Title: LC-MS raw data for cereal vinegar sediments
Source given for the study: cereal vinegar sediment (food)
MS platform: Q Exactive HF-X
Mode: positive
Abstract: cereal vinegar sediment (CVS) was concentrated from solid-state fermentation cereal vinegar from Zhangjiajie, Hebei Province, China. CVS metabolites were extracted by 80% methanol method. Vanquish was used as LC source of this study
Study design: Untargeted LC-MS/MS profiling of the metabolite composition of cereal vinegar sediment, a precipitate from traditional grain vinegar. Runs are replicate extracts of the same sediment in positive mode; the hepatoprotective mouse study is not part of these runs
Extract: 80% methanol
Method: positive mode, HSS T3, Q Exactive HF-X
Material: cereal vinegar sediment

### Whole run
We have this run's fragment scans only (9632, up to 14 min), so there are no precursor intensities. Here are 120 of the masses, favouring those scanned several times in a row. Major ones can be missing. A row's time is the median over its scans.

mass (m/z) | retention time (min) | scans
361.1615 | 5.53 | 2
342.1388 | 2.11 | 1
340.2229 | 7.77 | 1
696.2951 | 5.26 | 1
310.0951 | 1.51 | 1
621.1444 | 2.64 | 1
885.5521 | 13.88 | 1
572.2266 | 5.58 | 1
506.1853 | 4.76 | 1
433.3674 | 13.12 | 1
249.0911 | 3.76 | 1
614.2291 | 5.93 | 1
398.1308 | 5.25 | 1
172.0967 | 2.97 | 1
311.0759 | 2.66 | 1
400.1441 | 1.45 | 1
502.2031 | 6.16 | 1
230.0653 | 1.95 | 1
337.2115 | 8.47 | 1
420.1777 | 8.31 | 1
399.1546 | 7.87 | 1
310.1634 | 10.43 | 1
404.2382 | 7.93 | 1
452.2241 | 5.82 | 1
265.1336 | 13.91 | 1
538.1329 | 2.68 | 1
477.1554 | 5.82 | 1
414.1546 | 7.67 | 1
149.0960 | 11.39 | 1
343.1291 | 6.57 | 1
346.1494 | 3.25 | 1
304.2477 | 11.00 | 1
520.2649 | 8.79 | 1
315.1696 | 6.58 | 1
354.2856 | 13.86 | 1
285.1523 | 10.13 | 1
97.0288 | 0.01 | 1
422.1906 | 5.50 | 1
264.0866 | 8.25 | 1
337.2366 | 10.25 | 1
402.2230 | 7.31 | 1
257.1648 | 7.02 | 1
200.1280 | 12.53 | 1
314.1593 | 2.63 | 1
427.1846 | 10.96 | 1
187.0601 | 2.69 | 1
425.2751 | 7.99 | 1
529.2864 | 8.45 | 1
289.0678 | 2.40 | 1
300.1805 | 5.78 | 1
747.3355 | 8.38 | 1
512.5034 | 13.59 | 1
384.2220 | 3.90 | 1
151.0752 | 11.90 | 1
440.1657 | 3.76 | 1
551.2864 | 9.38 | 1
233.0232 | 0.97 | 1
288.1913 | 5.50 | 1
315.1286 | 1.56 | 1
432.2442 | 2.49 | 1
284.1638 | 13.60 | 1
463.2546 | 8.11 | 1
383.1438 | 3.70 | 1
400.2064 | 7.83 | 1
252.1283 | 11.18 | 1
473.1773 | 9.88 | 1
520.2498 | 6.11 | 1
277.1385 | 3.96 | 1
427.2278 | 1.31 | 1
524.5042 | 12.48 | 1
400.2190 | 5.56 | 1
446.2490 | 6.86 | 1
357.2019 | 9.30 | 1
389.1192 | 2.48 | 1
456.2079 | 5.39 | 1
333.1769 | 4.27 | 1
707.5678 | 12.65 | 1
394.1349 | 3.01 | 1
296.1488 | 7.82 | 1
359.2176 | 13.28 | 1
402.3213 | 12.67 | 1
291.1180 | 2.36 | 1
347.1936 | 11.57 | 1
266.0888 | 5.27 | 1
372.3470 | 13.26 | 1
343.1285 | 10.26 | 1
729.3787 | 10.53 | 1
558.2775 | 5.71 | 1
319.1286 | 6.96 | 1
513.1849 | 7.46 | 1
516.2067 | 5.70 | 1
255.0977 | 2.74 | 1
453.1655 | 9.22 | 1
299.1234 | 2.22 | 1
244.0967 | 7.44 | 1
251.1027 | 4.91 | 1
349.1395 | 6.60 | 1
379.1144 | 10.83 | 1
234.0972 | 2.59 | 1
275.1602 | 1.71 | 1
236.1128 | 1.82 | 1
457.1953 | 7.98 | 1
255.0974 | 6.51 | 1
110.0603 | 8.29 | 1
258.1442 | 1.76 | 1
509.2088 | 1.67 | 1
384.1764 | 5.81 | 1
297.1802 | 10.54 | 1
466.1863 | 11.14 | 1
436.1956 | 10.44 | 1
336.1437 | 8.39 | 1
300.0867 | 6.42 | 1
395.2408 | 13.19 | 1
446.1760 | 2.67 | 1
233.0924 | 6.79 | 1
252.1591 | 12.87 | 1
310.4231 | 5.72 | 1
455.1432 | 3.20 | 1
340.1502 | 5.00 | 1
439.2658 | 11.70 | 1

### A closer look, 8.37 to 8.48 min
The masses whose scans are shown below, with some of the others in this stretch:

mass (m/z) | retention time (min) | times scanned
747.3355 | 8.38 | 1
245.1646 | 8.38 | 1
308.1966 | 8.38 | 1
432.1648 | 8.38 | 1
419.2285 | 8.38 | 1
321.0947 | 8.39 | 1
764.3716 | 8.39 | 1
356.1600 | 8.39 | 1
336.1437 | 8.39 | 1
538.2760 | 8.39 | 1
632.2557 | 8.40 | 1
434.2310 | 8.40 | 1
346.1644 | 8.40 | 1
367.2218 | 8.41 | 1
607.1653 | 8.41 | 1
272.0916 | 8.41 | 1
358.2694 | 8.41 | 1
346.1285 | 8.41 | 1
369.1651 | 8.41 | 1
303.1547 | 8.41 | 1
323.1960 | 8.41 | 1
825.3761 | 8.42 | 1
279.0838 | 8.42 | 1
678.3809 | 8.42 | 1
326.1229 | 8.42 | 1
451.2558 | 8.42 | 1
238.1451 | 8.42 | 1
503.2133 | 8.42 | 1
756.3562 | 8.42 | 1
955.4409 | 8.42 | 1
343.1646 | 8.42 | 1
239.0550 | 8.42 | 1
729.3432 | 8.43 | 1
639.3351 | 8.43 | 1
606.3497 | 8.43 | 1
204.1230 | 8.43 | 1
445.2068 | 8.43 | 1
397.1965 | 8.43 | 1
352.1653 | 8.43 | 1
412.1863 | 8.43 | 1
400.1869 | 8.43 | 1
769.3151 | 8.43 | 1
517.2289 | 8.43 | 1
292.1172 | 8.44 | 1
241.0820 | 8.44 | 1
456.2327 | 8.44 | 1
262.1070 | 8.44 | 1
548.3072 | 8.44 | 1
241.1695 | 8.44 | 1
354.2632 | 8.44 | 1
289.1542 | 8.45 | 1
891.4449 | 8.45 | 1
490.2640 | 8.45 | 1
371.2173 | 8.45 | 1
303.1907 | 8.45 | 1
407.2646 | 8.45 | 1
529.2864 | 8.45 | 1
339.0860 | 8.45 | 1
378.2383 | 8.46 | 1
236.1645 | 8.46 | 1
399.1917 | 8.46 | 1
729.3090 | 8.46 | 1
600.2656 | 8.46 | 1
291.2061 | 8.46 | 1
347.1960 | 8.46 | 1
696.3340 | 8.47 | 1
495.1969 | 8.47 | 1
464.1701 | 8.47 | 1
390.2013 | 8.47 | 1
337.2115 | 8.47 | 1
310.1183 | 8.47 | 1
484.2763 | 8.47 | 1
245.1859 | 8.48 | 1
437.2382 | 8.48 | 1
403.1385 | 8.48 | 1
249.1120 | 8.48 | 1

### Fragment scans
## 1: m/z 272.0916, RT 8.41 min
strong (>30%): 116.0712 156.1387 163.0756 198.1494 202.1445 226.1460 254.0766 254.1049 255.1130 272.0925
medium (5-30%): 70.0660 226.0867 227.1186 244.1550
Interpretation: Best ion formula, uncertain: C15H14NO4+. A better scan would help confirm this.

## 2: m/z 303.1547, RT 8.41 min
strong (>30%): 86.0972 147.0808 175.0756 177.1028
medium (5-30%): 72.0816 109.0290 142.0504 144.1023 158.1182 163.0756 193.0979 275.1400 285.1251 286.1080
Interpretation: Ranked ion formulas (unconfirmed): C13H23N2O6+, score 0.52. Top candidate: [M+H]+ of C13H22N2O6. If C13H23N2O6+: assigned ions: 193.0979 C10H13N2O2+, 177.1028 C10H13N2O+, 175.0756 C11H11O2+, 163.0756 C10H11O2+, 158.1182 C8H16NO2+, 147.0808 C10H11O+, 144.1023 C7H14NO2+, 142.0504 C6H8NO3+, 109.0290 C6H5O2+, 86.0972 C5H12N+, 72.0816 C4H10N+. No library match.

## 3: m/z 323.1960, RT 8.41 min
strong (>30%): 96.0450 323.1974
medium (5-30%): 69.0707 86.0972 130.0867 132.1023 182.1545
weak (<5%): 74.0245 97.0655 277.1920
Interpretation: The ion is C17H27N2O4+.
Annotated peaks: 323.1974 = C17H27N2O4+ (precursor); 277.1920 = C16H25N2O2+ (CH2O2 lost); 182.1545 = C11H20NO+; 132.1023 = C6H14NO2+; 130.0867 = C6H12NO2+; 97.0655 = C6H9O+; 96.0450 = C5H6NO+; 86.0972 = C5H12N+; 74.0245 = C2H4NO2+; 69.0707 = C5H9+

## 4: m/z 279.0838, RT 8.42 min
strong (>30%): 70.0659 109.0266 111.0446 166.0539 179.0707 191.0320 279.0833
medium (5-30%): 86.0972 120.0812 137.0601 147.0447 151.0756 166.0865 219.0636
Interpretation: Mass differences fit C2H4O2 to 219.0636. Low-mass fragments fit 120.0812 C8H10N+, 111.0446 C6H7O2+, 70.0659 C4H8N+. No confident formula. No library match.

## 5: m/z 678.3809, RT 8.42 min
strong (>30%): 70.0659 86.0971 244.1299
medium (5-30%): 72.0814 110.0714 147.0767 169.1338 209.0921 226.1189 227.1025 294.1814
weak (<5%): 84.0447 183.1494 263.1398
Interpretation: Low-mass fragments fit 147.0767 C5H11N2O3+, 110.0714 C5H8N3+, 86.0971 C5H12N+, 72.0814 C4H10N+, 70.0659 C4H8N+. No confident formula. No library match.

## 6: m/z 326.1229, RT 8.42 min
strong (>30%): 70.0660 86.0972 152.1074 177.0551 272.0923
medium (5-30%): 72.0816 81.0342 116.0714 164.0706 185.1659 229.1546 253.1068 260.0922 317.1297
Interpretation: Best ion formula, uncertain: C15H20NO7+.
Annotated peaks: 272.0923 = C15H14NO4+ (3 H2O lost); 260.0922 = C14H14NO4+; 177.0551 = C10H9O3+; 164.0706 = C9H10NO2+; 152.1074 = C9H14NO+; 116.0714 = C5H10NO2+; 86.0972 = C5H12N+; 81.0342 = C5H5O+; 72.0816 = C4H10N+; 70.0660 = C4H8N+

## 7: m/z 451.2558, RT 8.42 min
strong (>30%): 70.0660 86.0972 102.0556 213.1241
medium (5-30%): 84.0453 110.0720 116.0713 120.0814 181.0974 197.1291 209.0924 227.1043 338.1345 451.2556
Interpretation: Best ion formula, uncertain: C22H35N4O6+. Another ion of the same compound would help confirm this.
Annotated peaks: 451.2556 = C22H35N4O6+ (precursor); 227.1043 = C10H15N2O4+; 213.1241 = C10H17N2O3+; 209.0924 = C10H13N2O3+; 197.1291 = C10H17N2O2+; 181.0974 = C9H13N2O2+; 120.0814 = C8H10N+; 116.0713 = C5H10NO2+; 110.0720 = C5H8N3+; 102.0556 = C4H8NO2+; 86.0972 = C5H12N+; 84.0453 = C4H6NO+; 70.0660 = C4H8N+

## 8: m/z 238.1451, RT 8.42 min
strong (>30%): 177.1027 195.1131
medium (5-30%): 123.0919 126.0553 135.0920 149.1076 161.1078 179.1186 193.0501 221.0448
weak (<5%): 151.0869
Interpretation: Low-mass fragments fit 161.1078 C10H13N2+, 126.0553 C6H8NO2+. No confident formula. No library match.

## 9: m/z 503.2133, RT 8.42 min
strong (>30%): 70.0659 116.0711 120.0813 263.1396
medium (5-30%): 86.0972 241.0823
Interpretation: The ion is C24H31N4O8+. Class: Polypeptides.
Annotated peaks: 263.1396 = C14H19N2O3+; 241.0823 = C10H13N2O5+; 120.0813 = C8H10N+; 116.0711 = C5H10NO2+; 86.0972 = C5H12N+; 70.0659 = C4H8N+

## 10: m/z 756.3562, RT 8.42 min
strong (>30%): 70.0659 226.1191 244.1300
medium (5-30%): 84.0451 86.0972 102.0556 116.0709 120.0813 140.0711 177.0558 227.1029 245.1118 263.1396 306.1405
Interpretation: Low-mass fragments fit 140.0711 C7H10NO2+, 120.0813 C8H10N+, 116.0709 C5H10NO2+, 102.0556 C4H8NO2+, 86.0972 C5H12N+, 84.0451 C4H6NO+, 70.0659 C4H8N+. No confident formula. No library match.

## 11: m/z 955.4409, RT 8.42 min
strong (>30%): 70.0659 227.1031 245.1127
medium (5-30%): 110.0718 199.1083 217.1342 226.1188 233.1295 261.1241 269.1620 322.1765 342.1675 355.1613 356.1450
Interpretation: Best ion formula, uncertain: C46H59N12O11+.
Annotated peaks: 342.1675 = C15H24N3O6+; 269.1620 = C12H21N4O3+; 261.1241 = C14H17N2O3+; 245.1127 = C8H15N5O4+•; 233.1295 = C13H17N2O2+; 227.1031 = C10H15N2O4+; 226.1188 = C10H16N3O3+; 217.1342 = C13H17N2O+; 199.1083 = C9H15N2O3+; 110.0718 = C5H8N3+; 70.0659 = C4H8N+

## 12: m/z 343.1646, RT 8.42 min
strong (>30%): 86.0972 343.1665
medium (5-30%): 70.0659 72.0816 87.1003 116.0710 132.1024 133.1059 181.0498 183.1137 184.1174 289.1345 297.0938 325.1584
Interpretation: Best ion formula, uncertain: C19H23N2O4+.
Annotated peaks: 343.1665 = C19H23N2O4+ (precursor); 289.1345 = C19H17N2O+ (3 H2O lost); 183.1137 = C9H15N2O2+; 181.0498 = C9H9O4+; 132.1024 = C6H14NO2+; 116.0710 = C5H10NO2+; 86.0972 = C5H12N+; 72.0816 = C4H10N+; 70.0659 = C4H8N+

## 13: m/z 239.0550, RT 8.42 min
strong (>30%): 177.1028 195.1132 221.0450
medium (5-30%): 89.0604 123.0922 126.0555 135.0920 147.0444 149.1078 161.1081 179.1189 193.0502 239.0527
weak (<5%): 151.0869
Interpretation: C11H11O6+; most likely C11H10O6 as [M+H]+. No structure assigned. Much of the strong signal is not assigned to this ion.

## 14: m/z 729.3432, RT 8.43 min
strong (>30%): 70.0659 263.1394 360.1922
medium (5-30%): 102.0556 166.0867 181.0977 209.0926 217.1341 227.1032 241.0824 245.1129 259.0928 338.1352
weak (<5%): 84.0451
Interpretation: Low-mass fragments fit 102.0556 C4H8NO2+, 70.0659 C4H8N+. No confident formula. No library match.

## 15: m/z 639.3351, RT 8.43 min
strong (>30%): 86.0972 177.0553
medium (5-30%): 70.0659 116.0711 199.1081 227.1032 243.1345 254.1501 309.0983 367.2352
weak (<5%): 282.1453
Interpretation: Low-mass fragments fit 116.0711 C5H10NO2+, 86.0972 C5H12N+, 70.0659 C4H8N+. No confident formula. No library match.

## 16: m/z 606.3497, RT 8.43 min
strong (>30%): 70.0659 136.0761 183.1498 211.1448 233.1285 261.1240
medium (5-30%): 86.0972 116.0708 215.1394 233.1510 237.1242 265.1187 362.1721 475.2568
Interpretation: C30H48N5O8+; most likely C30H47N5O8 as [M+H]+. No structure assigned. Class: Polypeptides.
Annotated peaks: 475.2568 = C24H35N4O6+; 362.1721 = C18H24N3O5+; 265.1187 = C13H17N2O4+; 261.1240 = C14H17N2O3+; 237.1242 = C12H17N2O3+; 233.1510 = C10H21N2O4+; 215.1394 = C10H19N2O3+; 211.1448 = C11H19N2O2+; 183.1498 = C10H19N2O+; 136.0761 = C8H10NO+; 116.0708 = C5H10NO2+; 86.0972 = C5H12N+; 70.0659 = C4H8N+

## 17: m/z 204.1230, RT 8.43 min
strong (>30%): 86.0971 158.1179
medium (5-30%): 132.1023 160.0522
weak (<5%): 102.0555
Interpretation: The ion is C9H18NO4+. Class: Carboxylic acids and derivatives.
Annotated peaks: 158.1179 = C8H16NO2+ (CH2O2 lost); 132.1023 = C6H14NO2+ (C3H4O2 lost); 102.0555 = C4H8NO2+; 86.0971 = C5H12N+

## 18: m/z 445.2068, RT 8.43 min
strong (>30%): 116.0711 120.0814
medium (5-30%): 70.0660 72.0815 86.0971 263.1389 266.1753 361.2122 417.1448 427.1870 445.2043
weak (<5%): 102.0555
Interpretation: C22H29N4O6+; most likely C22H28N4O6 as [M+H]+. No structure assigned.
Annotated peaks: 120.0814 = C8H10N+; 116.0711 = C5H10NO2+; 102.0555 = C4H8NO2+; 86.0971 = C5H12N+; 72.0815 = C4H10N+; 70.0660 = C4H8N+

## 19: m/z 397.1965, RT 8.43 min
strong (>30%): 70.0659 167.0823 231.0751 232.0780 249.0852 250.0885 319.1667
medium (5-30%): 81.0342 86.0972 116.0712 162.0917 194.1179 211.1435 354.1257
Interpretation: Mass differences fit C8H13NO5 to 194.1179. Low-mass fragments fit 167.0823 C8H11N2O2+, 116.0712 C5H10NO2+, 86.0972 C5H12N+, 81.0342 C5H5O+, 70.0659 C4H8N+. No confident formula. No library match.

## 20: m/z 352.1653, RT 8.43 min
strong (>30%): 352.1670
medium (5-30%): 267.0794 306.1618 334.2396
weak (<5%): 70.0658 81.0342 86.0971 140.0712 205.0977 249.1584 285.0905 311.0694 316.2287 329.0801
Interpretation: C20H22N3O3+; most likely C20H21N3O3 as [M+H]+. No structure assigned.

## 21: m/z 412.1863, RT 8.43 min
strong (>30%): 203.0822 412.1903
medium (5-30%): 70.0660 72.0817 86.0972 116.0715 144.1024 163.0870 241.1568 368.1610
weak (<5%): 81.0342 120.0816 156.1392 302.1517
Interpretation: Best ion formula, uncertain: C22H26N3O5+.
Annotated peaks: 412.1903 = C22H26N3O5+ (precursor); 368.1610 = C20H22N3O4+ (C2H4O lost); 302.1517 = C16H20N3O3+; 241.1568 = C12H21N2O3+; 203.0822 = C11H11N2O2+; 163.0870 = C9H11N2O+; 156.1392 = C9H18NO+; 144.1024 = C7H14NO2+; 120.0816 = C8H10N+; 116.0715 = C5H10NO2+; 86.0972 = C5H12N+; 81.0342 = C5H5O+; 72.0817 = C4H10N+; 70.0660 = C4H8N+

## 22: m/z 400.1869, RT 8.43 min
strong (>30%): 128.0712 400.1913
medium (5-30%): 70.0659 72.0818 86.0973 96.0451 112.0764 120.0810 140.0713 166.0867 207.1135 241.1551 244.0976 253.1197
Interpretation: Ranked ion formulas (unconfirmed): C21H26N3O5+, score 0.70. Top candidate: [M+H]+ of C21H25N3O5. If C21H26N3O5+: fragment formulas: 253.1197 C12H17N2O4+, 244.0976 C14H14NO3+, 241.1551 C12H21N2O3+, 207.1135 C11H15N2O2+, 166.0867 C9H12NO2+, 140.0713 C7H10NO2+, 128.0712 C6H10NO2+, 120.0810 C8H10N+, 112.0764 C6H10NO+, 96.0451 C5H6NO+, 86.0973 C5H12N+, 72.0818 C4H10N+, 70.0659 C4H8N+. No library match.

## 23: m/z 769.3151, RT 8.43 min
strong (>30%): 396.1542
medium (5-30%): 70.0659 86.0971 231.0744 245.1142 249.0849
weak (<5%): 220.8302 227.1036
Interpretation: Low-mass fragments fit 86.0971 C5H12N+, 70.0659 C4H8N+. No confident formula. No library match.

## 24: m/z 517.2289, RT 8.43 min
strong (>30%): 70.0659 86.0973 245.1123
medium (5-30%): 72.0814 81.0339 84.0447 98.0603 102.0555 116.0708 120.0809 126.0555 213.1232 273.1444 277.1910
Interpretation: Low-mass fragments fit 126.0555 C6H8NO2+, 120.0809 C8H10N+, 116.0708 C5H10NO2+, 102.0555 C4H8NO2+, 98.0603 C5H8NO+, 86.0973 C5H12N+, 84.0447 C4H6NO+, 81.0339 C5H5O+, 72.0814 C4H10N+, 70.0659 C4H8N+. No confident formula. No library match.

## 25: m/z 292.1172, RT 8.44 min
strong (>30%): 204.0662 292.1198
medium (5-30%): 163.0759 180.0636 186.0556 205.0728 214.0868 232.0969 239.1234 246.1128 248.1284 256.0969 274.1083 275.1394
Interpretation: Best ion formula, uncertain: C15H18NO5+.
Annotated peaks: 292.1198 = C15H18NO5+ (precursor); 274.1083 = C15H16NO4+ (H2O lost); 248.1284 = C14H18NO3+ (CO2 lost); 246.1128 = C14H16NO3+ (CH2O2 lost); 214.0868 = C13H12NO2+ (C2H6O3 lost); 204.0662 = C11H10NO3+ (C4H8O2 lost); 186.0556 = C11H8NO2+; 163.0759 = C10H11O2+

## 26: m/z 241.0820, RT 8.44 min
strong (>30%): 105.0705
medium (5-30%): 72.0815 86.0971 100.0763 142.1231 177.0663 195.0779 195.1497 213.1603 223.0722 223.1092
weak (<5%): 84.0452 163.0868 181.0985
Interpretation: The ion is best explained as C10H13N2O5+.
Annotated peaks: 223.0722 = C10H11N2O4+ (H2O lost); 195.0779 = C9H11N2O3+ (CH2O2 lost); 177.0663 = C9H9N2O2+ (CH2O2 + H2O lost); 163.0868 = C9H11N2O+ (CH2O4 lost); 105.0705 = C8H9+; 100.0763 = C5H10NO+; 84.0452 = C4H6NO+; 72.0815 = C4H10N+

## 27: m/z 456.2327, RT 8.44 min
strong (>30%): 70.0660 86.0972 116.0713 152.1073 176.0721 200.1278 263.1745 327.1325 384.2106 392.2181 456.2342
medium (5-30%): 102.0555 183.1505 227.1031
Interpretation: Mass differences fit CH2O2 + H2O to 392.2181. Low-mass fragments fit 152.1073 C9H14NO+, 116.0713 C5H10NO2+, 102.0555 C4H8NO2+, 86.0972 C5H12N+, 70.0660 C4H8N+. No confident formula. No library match.

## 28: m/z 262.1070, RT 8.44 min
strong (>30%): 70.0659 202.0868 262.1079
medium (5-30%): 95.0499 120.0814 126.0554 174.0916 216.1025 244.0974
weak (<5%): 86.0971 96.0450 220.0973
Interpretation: The ion is C14H16NO4+.
Annotated peaks: 262.1079 = C14H16NO4+ (precursor); 244.0974 = C14H14NO3+ (H2O lost); 220.0973 = C12H14NO3+ (C2H2O lost); 216.1025 = C13H14NO2+ (CH2O2 lost); 202.0868 = C12H12NO2+ (C2H4O2 lost); 174.0916 = C11H12NO+ (C3H4O3 lost); 126.0554 = C6H8NO2+; 120.0814 = C8H10N+; 96.0450 = C5H6NO+; 95.0499 = C6H7O+; 70.0659 = C4H8N+

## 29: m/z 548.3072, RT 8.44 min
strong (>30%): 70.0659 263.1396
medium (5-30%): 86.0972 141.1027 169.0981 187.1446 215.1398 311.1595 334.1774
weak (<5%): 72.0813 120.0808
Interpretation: C27H42N5O7+; most likely C27H41N5O7 as [M+H]+. No structure assigned. Class: Polypeptides.
Structure candidates for C27H41N5O7 [M+H]+, most likely first: CCC(C)C(NC(=O)C(N)C(C)O)C(=O)NC(C)C(=O)N1CCCC1C(=O)NC(Cc1ccccc1)C(=O)O (in silico) 5%; CC(C)CC(NC(=O)C(N)C(C)O)C(=O)NC(C)C(=O)N1CCCC1C(=O)NC(Cc1ccccc1)C(=O)O (in silico) 5%; other 90%
Annotated peaks: 334.1774 = C17H24N3O4+; 263.1396 = C14H19N2O3+; 215.1398 = C10H19N2O3+; 187.1446 = C9H19N2O2+; 169.0981 = C8H13N2O2+; 141.1027 = C7H13N2O+; 120.0808 = C8H10N+; 86.0972 = C5H12N+; 72.0813 = C4H10N+; 70.0659 = C4H8N+

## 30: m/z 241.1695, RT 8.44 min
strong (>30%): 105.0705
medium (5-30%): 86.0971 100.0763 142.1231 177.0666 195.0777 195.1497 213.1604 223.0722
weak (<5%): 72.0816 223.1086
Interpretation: Low-mass fragments fit 105.0705 C8H9+, 86.0971 C5H12N+. Ranked ion formulas (unconfirmed): C16H21N2+, score 0.27. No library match.

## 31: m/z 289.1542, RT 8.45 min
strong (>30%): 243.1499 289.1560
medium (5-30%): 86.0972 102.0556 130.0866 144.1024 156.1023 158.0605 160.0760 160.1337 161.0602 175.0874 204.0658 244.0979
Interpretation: C16H21N2O3+; most likely C16H20N2O3 as [M+H]+. No structure assigned. Class: Carboxylic acids and derivatives.
Annotated peaks: 289.1560 = C16H21N2O3+ (precursor); 244.0979 = C14H14NO3+ (C2H7N lost); 243.1499 = C15H19N2O+ (CH2O2 lost); 204.0658 = C11H10NO3+ (C5H11N lost); 175.0874 = C10H11N2O+; 161.0602 = C10H9O2+; 160.0760 = C10H10NO+; 158.0605 = C10H8NO+; 156.1023 = C8H14NO2+; 144.1024 = C7H14NO2+; 130.0866 = C6H12NO2+; 102.0556 = C4H8NO2+; 86.0972 = C5H12N+

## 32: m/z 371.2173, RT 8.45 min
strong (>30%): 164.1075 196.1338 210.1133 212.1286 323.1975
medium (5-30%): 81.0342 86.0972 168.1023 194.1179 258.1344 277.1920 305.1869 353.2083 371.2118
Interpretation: The ion is C18H31N2O6+.
Annotated peaks: 353.2083 = C18H29N2O5+ (H2O lost); 323.1975 = C17H27N2O4+ (CH4O2 lost); 305.1869 = C17H25N2O3+; 277.1920 = C16H25N2O2+ (C2H6O4 lost); 258.1344 = C12H20NO5+; 212.1286 = C11H18NO3+; 210.1133 = C11H16NO3+; 196.1338 = C11H18NO2+; 194.1179 = C11H16NO2+; 168.1023 = C9H14NO2+; 164.1075 = C10H14NO+; 86.0972 = C5H12N+; 81.0342 = C5H5O+

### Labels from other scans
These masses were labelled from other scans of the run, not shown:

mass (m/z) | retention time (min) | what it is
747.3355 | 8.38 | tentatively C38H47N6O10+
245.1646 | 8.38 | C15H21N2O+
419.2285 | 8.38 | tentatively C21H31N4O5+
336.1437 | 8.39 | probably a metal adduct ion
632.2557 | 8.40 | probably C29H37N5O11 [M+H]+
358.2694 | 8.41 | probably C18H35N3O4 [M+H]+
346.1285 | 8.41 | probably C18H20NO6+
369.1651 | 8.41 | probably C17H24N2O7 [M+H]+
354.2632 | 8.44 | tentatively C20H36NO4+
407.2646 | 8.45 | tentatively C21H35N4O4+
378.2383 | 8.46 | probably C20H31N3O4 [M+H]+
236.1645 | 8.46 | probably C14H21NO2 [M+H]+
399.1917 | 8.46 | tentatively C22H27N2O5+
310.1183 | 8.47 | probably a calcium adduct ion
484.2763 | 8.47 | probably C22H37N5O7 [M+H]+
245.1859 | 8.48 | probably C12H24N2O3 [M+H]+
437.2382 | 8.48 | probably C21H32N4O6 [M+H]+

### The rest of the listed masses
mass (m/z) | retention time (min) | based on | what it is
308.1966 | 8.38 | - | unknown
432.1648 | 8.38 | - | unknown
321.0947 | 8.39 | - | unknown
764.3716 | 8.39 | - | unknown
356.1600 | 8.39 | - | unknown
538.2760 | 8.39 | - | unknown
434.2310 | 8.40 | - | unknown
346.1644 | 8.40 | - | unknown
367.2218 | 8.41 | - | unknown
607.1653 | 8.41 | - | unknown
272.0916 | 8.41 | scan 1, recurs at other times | tentatively C15H14NO4+ (perhaps background, or a peak's tail)
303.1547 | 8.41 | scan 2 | unknown
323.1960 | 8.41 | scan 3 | C17H27N2O4+
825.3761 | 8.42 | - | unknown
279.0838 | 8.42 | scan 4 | unknown
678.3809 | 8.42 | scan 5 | unknown
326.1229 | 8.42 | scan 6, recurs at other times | tentatively C15H20NO7+ (perhaps background, or a peak's tail)
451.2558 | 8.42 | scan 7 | tentatively C22H35N4O6+
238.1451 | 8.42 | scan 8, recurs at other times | unknown (perhaps background, or a peak's tail)
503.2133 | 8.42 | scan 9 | C24H31N4O8+
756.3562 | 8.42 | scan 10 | unknown
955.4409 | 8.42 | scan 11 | tentatively C46H59N12O11+
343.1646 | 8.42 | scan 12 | tentatively C19H23N2O4+
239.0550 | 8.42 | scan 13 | probably C11H10O6 [M+H]+ (the spectrum may be mixed)
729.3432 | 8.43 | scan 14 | unknown
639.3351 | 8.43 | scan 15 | unknown
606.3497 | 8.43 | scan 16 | probably C30H47N5O8 [M+H]+
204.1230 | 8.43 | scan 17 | C9H18NO4+
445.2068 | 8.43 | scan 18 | probably C22H28N4O6 [M+H]+
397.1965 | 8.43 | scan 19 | unknown
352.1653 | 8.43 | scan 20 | probably C20H21N3O3 [M+H]+
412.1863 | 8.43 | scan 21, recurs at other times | tentatively C22H26N3O5+ (perhaps background, or a peak's tail)
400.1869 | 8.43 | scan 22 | unknown
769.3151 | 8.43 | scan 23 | unknown
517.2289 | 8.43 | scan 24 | unknown
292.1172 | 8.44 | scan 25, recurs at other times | tentatively C15H18NO5+ (perhaps background, or a peak's tail)
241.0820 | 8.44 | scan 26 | C10H13N2O5+
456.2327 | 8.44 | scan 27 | unknown
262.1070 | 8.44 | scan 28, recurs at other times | C14H16NO4+ (perhaps background, or a peak's tail)
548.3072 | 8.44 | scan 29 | probably C27H41N5O7 [M+H]+
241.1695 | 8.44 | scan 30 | unknown
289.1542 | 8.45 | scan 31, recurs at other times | probably C16H20N2O3 [M+H]+ (perhaps background, or a peak's tail)
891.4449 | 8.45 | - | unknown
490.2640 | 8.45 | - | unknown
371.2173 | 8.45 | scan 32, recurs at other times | C18H31N2O6+ (perhaps background, or a peak's tail)
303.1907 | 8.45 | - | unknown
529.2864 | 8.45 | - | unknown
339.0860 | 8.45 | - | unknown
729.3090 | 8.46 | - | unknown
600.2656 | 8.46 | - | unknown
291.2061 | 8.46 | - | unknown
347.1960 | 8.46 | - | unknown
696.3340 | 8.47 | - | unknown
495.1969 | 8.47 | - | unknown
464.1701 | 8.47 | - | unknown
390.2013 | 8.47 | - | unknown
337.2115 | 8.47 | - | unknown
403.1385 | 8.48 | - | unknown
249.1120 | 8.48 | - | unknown